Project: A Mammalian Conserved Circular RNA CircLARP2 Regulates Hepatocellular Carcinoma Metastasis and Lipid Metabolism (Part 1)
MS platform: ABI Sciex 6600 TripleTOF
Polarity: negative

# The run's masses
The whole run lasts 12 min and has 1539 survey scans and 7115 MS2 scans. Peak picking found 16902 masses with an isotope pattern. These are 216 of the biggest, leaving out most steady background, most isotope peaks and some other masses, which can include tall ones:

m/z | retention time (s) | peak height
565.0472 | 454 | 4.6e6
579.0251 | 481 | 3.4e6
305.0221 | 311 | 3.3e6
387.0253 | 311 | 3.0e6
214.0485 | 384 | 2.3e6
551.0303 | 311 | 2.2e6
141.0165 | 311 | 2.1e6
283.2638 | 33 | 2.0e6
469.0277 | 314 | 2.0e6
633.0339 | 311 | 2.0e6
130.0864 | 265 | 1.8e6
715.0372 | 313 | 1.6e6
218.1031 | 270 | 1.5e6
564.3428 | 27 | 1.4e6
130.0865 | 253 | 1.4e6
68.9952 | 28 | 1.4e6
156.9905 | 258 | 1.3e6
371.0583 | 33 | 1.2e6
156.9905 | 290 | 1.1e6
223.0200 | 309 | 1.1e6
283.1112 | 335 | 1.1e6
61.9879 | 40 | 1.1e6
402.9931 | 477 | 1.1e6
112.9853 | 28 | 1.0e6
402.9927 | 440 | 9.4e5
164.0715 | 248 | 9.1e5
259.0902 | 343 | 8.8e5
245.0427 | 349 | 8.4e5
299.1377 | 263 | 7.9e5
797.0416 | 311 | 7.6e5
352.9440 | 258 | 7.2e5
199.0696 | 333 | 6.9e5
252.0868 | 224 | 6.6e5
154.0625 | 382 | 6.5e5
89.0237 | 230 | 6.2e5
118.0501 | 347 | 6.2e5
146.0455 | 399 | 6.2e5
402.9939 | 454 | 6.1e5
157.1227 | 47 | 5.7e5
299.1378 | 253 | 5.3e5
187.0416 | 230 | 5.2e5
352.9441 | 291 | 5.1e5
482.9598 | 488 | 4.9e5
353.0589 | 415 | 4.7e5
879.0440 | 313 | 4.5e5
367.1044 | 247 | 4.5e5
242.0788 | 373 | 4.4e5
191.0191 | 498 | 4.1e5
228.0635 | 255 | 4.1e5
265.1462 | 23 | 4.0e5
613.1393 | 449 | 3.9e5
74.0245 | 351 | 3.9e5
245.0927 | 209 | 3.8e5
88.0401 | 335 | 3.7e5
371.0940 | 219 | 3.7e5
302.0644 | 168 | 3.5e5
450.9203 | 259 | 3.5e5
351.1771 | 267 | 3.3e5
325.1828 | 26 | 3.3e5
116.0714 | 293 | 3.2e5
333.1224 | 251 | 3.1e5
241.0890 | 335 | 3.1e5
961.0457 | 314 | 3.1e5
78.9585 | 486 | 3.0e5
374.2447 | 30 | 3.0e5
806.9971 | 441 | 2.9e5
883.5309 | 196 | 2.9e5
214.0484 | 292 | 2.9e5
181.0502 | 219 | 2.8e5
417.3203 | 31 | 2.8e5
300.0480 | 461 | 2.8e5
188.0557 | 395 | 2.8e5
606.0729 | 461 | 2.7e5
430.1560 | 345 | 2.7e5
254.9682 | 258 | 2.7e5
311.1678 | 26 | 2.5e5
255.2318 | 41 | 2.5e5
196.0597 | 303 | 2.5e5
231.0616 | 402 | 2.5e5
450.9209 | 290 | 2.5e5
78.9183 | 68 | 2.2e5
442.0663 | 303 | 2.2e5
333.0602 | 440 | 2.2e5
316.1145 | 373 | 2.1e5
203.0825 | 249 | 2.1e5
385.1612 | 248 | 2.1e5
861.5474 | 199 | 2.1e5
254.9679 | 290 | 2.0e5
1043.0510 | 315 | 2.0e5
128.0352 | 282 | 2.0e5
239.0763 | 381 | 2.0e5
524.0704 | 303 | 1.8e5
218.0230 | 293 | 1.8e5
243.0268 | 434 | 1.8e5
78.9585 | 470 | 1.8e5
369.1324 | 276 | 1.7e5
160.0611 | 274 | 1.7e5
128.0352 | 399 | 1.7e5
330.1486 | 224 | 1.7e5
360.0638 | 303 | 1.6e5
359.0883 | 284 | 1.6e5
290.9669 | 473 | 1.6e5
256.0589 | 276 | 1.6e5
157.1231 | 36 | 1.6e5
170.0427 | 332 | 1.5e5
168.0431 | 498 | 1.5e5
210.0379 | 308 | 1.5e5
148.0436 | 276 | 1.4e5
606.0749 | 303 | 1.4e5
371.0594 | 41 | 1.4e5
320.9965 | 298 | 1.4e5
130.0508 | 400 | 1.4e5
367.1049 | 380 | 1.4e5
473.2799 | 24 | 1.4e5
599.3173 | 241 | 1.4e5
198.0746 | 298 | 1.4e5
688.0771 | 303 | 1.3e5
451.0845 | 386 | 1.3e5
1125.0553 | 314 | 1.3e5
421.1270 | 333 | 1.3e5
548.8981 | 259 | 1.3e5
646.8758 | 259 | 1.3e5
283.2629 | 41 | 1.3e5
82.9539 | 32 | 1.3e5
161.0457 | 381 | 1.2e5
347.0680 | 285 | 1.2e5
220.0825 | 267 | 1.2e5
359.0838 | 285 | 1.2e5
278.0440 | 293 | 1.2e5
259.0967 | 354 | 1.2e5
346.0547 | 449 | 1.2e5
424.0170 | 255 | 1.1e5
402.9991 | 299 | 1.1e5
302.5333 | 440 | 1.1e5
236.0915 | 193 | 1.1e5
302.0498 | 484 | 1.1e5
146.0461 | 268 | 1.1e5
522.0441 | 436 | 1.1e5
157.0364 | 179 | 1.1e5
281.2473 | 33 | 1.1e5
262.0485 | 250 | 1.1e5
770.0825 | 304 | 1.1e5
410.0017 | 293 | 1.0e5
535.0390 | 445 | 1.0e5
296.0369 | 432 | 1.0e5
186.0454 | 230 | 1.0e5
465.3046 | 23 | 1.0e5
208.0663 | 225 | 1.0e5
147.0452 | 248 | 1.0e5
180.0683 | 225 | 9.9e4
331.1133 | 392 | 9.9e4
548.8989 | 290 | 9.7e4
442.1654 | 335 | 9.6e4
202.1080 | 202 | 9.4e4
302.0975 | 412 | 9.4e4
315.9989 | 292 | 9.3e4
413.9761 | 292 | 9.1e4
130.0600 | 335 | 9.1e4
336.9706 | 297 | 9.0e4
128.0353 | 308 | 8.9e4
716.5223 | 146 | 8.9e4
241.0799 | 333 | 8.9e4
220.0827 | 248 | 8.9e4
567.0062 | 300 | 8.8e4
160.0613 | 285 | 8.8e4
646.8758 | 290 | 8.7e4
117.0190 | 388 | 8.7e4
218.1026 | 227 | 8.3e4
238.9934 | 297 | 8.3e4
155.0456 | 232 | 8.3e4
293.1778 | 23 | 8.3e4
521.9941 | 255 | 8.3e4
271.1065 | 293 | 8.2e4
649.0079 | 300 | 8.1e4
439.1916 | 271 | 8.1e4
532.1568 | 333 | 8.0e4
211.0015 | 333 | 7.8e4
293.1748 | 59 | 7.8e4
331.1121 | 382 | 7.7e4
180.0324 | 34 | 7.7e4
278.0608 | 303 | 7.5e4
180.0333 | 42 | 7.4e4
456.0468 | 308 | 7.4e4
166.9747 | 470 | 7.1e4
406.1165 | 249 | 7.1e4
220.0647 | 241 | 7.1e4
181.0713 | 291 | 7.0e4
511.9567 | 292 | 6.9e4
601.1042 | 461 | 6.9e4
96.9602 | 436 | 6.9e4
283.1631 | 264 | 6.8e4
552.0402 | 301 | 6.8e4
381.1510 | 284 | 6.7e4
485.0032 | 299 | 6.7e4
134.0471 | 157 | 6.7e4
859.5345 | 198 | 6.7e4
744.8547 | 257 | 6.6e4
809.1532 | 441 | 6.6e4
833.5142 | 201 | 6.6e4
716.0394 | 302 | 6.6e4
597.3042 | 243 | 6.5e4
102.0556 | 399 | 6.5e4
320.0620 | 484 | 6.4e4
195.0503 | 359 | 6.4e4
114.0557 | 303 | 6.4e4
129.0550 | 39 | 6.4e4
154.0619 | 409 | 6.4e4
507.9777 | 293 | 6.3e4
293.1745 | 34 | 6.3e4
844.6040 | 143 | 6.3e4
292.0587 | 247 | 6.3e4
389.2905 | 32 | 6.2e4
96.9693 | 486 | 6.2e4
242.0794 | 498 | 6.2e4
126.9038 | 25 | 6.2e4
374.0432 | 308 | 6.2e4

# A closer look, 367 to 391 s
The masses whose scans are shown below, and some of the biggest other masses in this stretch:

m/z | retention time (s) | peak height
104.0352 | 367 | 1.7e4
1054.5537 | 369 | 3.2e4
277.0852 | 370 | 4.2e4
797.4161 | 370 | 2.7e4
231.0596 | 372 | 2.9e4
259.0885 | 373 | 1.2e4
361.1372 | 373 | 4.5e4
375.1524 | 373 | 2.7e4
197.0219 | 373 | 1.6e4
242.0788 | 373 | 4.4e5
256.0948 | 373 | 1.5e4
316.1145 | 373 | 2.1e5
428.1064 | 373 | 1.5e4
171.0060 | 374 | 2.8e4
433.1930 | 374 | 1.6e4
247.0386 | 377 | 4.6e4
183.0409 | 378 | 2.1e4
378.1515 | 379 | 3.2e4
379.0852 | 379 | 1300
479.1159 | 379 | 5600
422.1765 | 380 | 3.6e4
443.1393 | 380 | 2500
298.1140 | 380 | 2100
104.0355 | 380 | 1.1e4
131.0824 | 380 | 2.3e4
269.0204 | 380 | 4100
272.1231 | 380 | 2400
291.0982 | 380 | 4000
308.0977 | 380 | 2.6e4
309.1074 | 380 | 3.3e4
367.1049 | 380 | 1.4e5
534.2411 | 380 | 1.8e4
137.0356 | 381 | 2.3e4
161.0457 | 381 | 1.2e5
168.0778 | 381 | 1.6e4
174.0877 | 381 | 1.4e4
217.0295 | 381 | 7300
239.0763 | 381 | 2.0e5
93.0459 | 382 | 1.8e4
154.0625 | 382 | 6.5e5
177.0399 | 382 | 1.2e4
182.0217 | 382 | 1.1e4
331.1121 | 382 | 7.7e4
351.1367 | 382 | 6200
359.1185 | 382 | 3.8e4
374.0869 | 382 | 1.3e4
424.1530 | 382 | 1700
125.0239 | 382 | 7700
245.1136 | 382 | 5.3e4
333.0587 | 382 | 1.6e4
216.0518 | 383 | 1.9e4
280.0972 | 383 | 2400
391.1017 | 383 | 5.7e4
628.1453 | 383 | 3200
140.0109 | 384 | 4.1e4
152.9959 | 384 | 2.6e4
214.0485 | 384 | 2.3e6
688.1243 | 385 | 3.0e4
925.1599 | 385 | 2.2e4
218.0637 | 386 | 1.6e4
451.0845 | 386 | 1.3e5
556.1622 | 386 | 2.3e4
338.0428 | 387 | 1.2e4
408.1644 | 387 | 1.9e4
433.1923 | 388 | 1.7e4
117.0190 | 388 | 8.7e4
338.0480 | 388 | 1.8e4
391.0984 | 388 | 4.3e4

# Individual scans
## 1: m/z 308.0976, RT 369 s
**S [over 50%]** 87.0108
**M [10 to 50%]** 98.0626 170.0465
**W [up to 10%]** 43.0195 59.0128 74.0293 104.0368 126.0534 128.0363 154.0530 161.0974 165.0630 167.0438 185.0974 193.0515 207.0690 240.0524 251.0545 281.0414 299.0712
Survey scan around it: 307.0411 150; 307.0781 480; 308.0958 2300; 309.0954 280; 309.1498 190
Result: Ion formula C11H18NO9-; adduct and structure open. Estimated probability 1.00. Likely class: Organooxygen compounds.
Fragment ions:
  m/z 170.0465 C7H8NO4-
  m/z 128.0363 C5H6NO3-
  m/z 59.0128 C2H3O2-

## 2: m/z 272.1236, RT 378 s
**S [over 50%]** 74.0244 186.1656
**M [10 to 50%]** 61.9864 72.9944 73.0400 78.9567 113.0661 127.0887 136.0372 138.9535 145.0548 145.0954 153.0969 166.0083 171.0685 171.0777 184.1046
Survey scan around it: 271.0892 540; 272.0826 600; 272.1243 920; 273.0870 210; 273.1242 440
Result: Low-mass fragments fit 127.0887 C6H11N2O-, 74.0244 C2H4NO2-, 73.0400 C2H5N2O-, 72.9944 C2HO3-. Often a marker: 74.0244 (glycinate); isomers are possible. No confident formula. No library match.

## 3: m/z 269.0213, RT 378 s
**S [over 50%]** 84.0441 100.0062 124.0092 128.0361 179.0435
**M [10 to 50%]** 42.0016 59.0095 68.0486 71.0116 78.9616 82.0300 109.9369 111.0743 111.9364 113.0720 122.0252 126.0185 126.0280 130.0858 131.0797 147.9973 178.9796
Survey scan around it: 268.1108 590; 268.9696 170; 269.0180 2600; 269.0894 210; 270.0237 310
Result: C8H10N2NaO5S-; most likely C8H12N2O5S as [M+Na-2H]-. No structure assigned. Estimated probability 0.90. Likely class: Carboxylic acids and derivatives. This ion alone may not settle the call.
Fragment ions:
  m/z 179.0435 C6H8N2NaO3- loss of C2H2O2S
  m/z 128.0361 C5H6NO3-
  m/z 122.0252 C6H4NO2-
  m/z 113.0720 C5H9N2O-
  m/z 84.0441 C2H7NNaO-
  m/z 82.0300 C4H4NO-
  m/z 78.9616 C2NaS-
  m/z 71.0116 CH4NaO2-
  m/z 68.0486 C2H7NNa-

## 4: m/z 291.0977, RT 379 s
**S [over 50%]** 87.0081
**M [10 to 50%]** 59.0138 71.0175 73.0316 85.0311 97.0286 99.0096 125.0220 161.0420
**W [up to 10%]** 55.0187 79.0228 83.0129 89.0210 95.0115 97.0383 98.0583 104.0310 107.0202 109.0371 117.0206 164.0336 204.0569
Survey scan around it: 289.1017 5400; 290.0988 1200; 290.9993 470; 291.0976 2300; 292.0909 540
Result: [M-H-H2O]- of C14H18N2O6; a weak lead is Glutamyltyrosine, NC(CCC(=O)NC(Cc1ccc(O)cc1)C(=O)O)C(=O)O or something close to it. This ion alone may not settle the call. Estimated probability 0.55.
Fragment ions:
  m/z 117.0206 C4H5O4-
  m/z 99.0096 C4H3O3-
  m/z 97.0286 C5H5O2-
  m/z 87.0081 C3H3O3-
  m/z 83.0129 C4H3O2-
  m/z 59.0138 C2H3O2-
  m/z 55.0187 C3H3O-

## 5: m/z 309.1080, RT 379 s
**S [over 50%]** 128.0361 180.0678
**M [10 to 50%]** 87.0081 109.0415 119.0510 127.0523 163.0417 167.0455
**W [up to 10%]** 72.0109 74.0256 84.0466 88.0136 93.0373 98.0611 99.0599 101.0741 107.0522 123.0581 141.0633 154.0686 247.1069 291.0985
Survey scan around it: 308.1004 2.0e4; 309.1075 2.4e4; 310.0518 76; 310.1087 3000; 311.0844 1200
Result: Level 3: C14H18N2O6 | [M-H]- | Glutamyltyrosine or isomer | NC(CCC(O)=NC(Cc1ccc(O)cc1)C(=O)O)C(=O)O. Compound class: Organic acids and derivatives > Carboxylic acids and derivatives.
Fragment ions:
  m/z 291.0985 C14H15N2O5- loss of H2O
  m/z 180.0678 C9H10NO3-
  m/z 167.0455 C7H7N2O3-
  m/z 128.0361 C5H6NO3-
  m/z 127.0523 C5H7N2O2-
  m/z 119.0510 C8H7O-
  m/z 109.0415 C5H5N2O-

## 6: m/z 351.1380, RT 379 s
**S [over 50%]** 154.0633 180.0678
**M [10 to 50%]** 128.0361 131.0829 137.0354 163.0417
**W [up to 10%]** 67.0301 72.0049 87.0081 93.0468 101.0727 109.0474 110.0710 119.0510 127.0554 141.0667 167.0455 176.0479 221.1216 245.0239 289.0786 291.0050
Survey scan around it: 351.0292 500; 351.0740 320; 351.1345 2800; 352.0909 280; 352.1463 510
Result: Low-mass fragments fit 127.0554 C10H7-. Ranked ion formulas (unconfirmed): C17H23N2O4S- 0.50. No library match.

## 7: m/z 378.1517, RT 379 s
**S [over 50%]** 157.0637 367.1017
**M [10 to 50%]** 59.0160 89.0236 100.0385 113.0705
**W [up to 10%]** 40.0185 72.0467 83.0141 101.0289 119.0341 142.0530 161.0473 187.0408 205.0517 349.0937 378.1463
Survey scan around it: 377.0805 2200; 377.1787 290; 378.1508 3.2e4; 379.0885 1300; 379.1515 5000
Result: Tentative composition C14H24N3O9-.

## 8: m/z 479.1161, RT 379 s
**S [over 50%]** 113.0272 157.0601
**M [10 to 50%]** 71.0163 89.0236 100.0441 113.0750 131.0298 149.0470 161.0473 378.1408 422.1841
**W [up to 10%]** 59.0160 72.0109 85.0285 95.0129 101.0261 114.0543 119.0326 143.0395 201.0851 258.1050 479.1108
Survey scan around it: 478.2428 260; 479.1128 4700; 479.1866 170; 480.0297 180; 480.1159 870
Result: Tentative composition C16H28ClO14-. This ion alone may not settle the call. Some main peaks are unassigned, so the spectrum may be mixed.

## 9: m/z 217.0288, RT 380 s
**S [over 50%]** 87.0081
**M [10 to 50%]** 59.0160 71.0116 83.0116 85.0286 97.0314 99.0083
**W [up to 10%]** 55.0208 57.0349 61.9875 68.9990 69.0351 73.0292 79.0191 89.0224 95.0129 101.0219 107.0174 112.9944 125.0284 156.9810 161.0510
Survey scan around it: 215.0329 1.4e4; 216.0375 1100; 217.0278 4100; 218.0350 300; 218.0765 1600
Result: Low-mass fragments fit 87.0081 C3H3O3-, 73.0292 C3H5O2-, 57.0349 C3H5O-. No confident formula. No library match.

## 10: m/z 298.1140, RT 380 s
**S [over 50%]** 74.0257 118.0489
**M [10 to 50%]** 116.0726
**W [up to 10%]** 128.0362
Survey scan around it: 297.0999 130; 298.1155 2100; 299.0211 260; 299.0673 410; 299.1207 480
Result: C10H20NO9-; most likely C9H19NO7 as [M+HCOO]-. No structure assigned.

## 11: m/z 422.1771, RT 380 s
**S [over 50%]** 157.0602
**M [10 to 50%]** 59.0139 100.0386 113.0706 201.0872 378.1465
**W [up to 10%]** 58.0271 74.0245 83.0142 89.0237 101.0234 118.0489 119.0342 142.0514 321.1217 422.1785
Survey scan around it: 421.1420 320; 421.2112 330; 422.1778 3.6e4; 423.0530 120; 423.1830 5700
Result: Low-mass fragments fit 89.0237 C3H5O3-, 59.0139 C2H3O2-. No confident formula. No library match.

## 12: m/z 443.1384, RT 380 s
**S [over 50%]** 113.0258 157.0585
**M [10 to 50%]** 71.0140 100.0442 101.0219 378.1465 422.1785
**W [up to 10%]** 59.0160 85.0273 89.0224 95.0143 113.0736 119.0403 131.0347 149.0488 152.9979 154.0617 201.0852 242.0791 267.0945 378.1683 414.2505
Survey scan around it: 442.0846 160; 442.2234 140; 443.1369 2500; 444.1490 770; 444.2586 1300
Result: Tentative composition C16H27O14-. This scan alone may not settle the call. Some main peaks are unassigned, so the spectrum may be mixed.

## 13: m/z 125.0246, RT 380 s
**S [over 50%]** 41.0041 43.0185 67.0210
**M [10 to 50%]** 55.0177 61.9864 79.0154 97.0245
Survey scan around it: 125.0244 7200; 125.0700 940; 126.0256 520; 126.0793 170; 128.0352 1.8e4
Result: Ion formula C6H5O3-; adduct and structure open. Estimated probability 0.94.
Fragment ions:
  m/z 55.0177 C3H3O- loss of C3H2O2
  m/z 43.0185 C2H3O- loss of C4H2O2
  m/z 41.0041 C2HO- loss of C4H4O2

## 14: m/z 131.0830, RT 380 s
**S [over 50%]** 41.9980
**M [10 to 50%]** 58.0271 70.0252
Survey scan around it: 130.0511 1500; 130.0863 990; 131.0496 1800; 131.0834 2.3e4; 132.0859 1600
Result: Tentative composition C5H11N2O2-. Estimated probability 0.89.
Fragment ions:
  m/z 41.9980 CNO- loss of C4H11NO

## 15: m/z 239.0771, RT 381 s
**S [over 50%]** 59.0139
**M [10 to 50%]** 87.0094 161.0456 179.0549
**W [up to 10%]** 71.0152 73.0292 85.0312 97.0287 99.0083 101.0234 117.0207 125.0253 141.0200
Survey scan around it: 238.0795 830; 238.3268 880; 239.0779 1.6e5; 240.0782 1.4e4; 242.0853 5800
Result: Likely myo-Inositol, OC1C(O)C(O)C(O)C(O)C1O or a close isomer (C6H12O6, [M+CH3COO]-). Estimated probability 0.71. Likely class: Organooxygen compounds.
Fragment ions:
  m/z 179.0549 C6H11O6- loss of C2H4O2
  m/z 161.0456 C6H9O5- loss of C2H6O3
  m/z 125.0253 C6H5O3-
  m/z 117.0207 C4H5O4-
  m/z 99.0083 C4H3O3-
  m/z 87.0094 C3H3O3-
  m/z 59.0139 C2H3O2-

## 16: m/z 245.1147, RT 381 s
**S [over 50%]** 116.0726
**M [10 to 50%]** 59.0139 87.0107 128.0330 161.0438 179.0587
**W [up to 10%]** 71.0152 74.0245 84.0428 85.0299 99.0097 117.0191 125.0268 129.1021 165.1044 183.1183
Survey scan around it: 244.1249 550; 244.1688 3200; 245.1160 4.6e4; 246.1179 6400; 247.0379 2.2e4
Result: Ion formula C10H17N2O5-; adduct and structure open. Estimated probability 1.00. Likely class: Carboxylic acids and derivatives.
Fragment ions:
  m/z 165.1044 C9H13N2O- loss of CH4O4
  m/z 117.0191 C4H5O4-
  m/z 116.0726 C5H10NO2-
  m/z 59.0139 C2H3O2-

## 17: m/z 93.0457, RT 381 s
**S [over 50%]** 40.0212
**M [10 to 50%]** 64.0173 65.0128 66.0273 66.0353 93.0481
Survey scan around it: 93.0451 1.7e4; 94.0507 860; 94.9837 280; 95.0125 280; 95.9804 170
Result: Neutral losses: HCN to 66.0353. Low-mass fragments fit 66.0353 C4H4N-. No confident formula. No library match.

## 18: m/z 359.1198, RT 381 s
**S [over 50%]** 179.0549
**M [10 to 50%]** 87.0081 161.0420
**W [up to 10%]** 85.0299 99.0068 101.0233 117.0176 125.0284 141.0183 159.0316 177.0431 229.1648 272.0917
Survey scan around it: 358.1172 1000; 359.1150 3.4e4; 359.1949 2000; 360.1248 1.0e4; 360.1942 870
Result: Comes out with scan 15, and the two masses fit one molecule, C6H12O6, as [M+CH3COO]- there and [2M-H]- here. So this ion is probably C12H23O12-.
Fragment ions:
  m/z 179.0549 C6H11O6-
  m/z 141.0183 C6H5O4-
  m/z 87.0081 C3H3O3-

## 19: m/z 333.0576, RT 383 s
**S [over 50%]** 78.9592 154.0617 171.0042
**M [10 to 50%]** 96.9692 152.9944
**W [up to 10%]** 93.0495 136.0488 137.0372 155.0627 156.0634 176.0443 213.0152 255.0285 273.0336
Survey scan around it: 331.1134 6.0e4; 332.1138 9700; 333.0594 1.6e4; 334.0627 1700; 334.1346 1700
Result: Neutral losses: C6H10O5 to 171.0042, C6H12O6 to 152.9944. Ranked ion formulas (unconfirmed): C10H14N4O7P- 0.19. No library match.

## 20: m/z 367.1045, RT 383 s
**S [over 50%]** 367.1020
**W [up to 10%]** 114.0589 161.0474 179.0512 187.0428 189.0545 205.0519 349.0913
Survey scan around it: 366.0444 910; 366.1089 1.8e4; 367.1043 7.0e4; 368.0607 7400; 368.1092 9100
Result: Neutral losses: C6H10O5 to 205.0519. Ranked ion formulas (unconfirmed): C18H15N4O5- 0.57. The first would be C18H16N4O5 as [M-H]-. Under C18H15N4O5-: peaks explained: 349.0913 C18H13N4O4-, 179.0512 C13H7O-, 161.0474 C7H5N4O-. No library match.

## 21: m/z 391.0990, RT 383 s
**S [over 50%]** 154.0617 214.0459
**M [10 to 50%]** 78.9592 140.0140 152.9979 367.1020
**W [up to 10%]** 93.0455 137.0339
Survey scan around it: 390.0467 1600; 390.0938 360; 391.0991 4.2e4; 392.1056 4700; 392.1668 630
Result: Ranked ion formulas (unconfirmed): C13H20N4O8P- 0.13. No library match.

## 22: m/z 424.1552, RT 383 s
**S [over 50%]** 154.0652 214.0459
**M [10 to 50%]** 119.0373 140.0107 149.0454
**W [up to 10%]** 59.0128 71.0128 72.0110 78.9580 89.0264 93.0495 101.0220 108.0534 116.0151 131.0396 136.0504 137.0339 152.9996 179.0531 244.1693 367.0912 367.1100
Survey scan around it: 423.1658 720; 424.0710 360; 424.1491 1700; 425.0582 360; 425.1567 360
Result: Ranked ion formulas (unconfirmed): C19H26N3O6S- 0.30. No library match.

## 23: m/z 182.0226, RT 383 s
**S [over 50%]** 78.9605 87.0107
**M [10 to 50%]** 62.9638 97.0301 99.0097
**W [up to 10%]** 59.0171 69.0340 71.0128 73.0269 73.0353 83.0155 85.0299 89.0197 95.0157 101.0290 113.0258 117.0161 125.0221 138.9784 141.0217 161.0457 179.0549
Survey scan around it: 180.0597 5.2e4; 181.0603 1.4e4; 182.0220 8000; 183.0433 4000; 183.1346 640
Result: Ion formula C4H9NO5P-; adduct and structure open. This scan alone may not settle the call.

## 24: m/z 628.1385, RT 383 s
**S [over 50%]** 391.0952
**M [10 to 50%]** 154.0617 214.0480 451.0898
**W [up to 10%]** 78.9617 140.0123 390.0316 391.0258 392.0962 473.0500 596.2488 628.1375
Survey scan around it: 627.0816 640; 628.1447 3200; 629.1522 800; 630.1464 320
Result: Ranked ion formulas (unconfirmed): C21H31N3O17P- 0.09. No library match.

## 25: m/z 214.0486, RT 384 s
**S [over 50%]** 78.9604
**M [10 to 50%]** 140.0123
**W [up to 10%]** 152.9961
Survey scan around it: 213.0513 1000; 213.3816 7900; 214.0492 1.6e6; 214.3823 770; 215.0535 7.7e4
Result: Ion formula C5H13NO6P-; adduct and structure open. Estimated probability 1.00. Likely class: Glycerophospholipids.
Fragment ions:
  m/z 140.0123 C2H7NO4P- loss of C3H6O2
  m/z 78.9604 O3P-

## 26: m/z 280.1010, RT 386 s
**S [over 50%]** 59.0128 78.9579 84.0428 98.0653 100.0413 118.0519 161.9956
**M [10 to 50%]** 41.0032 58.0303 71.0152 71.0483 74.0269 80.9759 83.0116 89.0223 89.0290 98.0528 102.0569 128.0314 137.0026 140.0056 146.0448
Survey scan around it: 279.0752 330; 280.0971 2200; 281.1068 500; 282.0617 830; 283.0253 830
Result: Low-mass fragments fit 102.0569 C4H8NO2-, 100.0413 C4H6NO2-, 71.0152 C3H3O2-, 59.0128 C2H3O2-, 58.0303 C2H4NO-, 41.0032 C2HO-. No confident formula. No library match.

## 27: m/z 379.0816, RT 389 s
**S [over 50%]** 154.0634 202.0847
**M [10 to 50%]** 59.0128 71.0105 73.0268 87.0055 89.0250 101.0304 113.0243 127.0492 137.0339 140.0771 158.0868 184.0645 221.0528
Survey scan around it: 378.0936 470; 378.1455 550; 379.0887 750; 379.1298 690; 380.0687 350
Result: Low-mass fragments fit 113.0243 C5H5O3-, 89.0250 C3H5O3-, 59.0128 C2H3O2-. Often a marker: 89.0250 (lactate); isomers are possible. No confident formula. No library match.

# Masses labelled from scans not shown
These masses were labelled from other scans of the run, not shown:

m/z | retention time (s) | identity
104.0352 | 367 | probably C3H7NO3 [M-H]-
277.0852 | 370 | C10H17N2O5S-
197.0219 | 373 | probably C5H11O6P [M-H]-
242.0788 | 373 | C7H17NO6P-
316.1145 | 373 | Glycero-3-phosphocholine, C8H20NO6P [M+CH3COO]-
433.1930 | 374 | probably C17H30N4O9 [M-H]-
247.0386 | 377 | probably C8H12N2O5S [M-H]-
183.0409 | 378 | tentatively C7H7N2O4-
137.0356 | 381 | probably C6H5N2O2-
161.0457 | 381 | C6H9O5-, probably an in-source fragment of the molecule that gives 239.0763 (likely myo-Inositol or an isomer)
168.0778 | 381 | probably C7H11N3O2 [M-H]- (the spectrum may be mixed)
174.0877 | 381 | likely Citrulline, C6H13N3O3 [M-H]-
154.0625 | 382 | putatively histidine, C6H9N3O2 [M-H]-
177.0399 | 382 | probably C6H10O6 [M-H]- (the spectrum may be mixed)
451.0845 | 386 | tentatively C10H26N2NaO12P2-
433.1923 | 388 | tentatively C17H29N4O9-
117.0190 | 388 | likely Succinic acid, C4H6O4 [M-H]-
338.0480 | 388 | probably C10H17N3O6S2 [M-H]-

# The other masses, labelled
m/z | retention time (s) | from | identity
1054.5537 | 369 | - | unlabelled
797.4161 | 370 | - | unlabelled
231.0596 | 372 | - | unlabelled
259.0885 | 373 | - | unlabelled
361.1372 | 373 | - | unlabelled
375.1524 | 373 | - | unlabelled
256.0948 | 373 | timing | probably [M-H]- of the molecule that gives 316.1145 (Glycero-3-phosphocholine)
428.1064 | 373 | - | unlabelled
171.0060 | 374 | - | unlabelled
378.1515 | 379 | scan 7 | tentatively C14H24N3O9-
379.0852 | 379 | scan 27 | unlabelled
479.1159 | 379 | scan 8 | tentatively C16H28ClO14- (the spectrum may be mixed)
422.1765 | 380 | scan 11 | unlabelled
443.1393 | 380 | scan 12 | tentatively C16H27O14- (the spectrum may be mixed)
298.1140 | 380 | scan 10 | probably C9H19NO7 [M+HCOO]-
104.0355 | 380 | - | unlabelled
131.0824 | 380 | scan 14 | tentatively C5H11N2O2-
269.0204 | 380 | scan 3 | probably C8H12N2O5S [M+Na-2H]-
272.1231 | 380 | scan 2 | unlabelled
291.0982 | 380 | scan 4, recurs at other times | tentatively Glutamyltyrosine or an isomer, C14H18N2O6 [M-H-H2O]- (perhaps background, or a peak's tail)
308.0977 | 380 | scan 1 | C11H18NO9-
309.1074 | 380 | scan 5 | tentatively Glutamyltyrosine or an isomer, C14H18N2O6 [M-H]-
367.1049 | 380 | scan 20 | unlabelled
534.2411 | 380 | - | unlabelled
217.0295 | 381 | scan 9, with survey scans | probably an isotope peak of 215.0343
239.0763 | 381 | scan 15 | likely myo-Inositol or an isomer, C6H12O6 [M+CH3COO]-
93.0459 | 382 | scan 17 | unlabelled
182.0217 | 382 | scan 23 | probably C4H9NO5P-
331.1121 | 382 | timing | probably [2M+Na-2H]- of the molecule that gives 154.0625 (putatively histidine)
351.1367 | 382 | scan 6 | unlabelled
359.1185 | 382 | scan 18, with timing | probably [2M-H]- of the molecule that gives 239.0763 (likely myo-Inositol or an isomer)
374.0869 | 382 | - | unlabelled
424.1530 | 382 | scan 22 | unlabelled
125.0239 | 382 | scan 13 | C6H5O3-
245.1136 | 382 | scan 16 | C10H17N2O5-
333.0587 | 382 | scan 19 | unlabelled
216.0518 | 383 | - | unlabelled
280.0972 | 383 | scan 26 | unlabelled
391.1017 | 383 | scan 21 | unlabelled
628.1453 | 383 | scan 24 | unlabelled
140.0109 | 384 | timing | probably an in-source fragment of the molecule that gives 214.0485 (C5H13NO6P-)
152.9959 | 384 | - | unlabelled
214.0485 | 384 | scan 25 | C5H13NO6P-
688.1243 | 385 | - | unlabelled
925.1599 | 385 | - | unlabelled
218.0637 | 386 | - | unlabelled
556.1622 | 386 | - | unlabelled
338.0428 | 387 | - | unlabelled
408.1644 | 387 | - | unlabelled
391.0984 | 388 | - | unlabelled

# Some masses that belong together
- At 373 s, 2 masses probably come from one molecule, Glycero-3-phosphocholine (C8H20NO6P): 316.1145 [M+CH3COO]- and 256.0948 [M-H]-.
- At 381 s, 3 masses probably come from one molecule, likely myo-Inositol or an isomer (C6H12O6): 239.0763 [M+CH3COO]-, 359.1185 [2M-H]- and 161.0457 fragment.
- At 382 s, 2 masses probably come from one molecule, putatively histidine (C6H9N3O2): 154.0625 [M-H]- and 331.1121 [2M+Na-2H]-.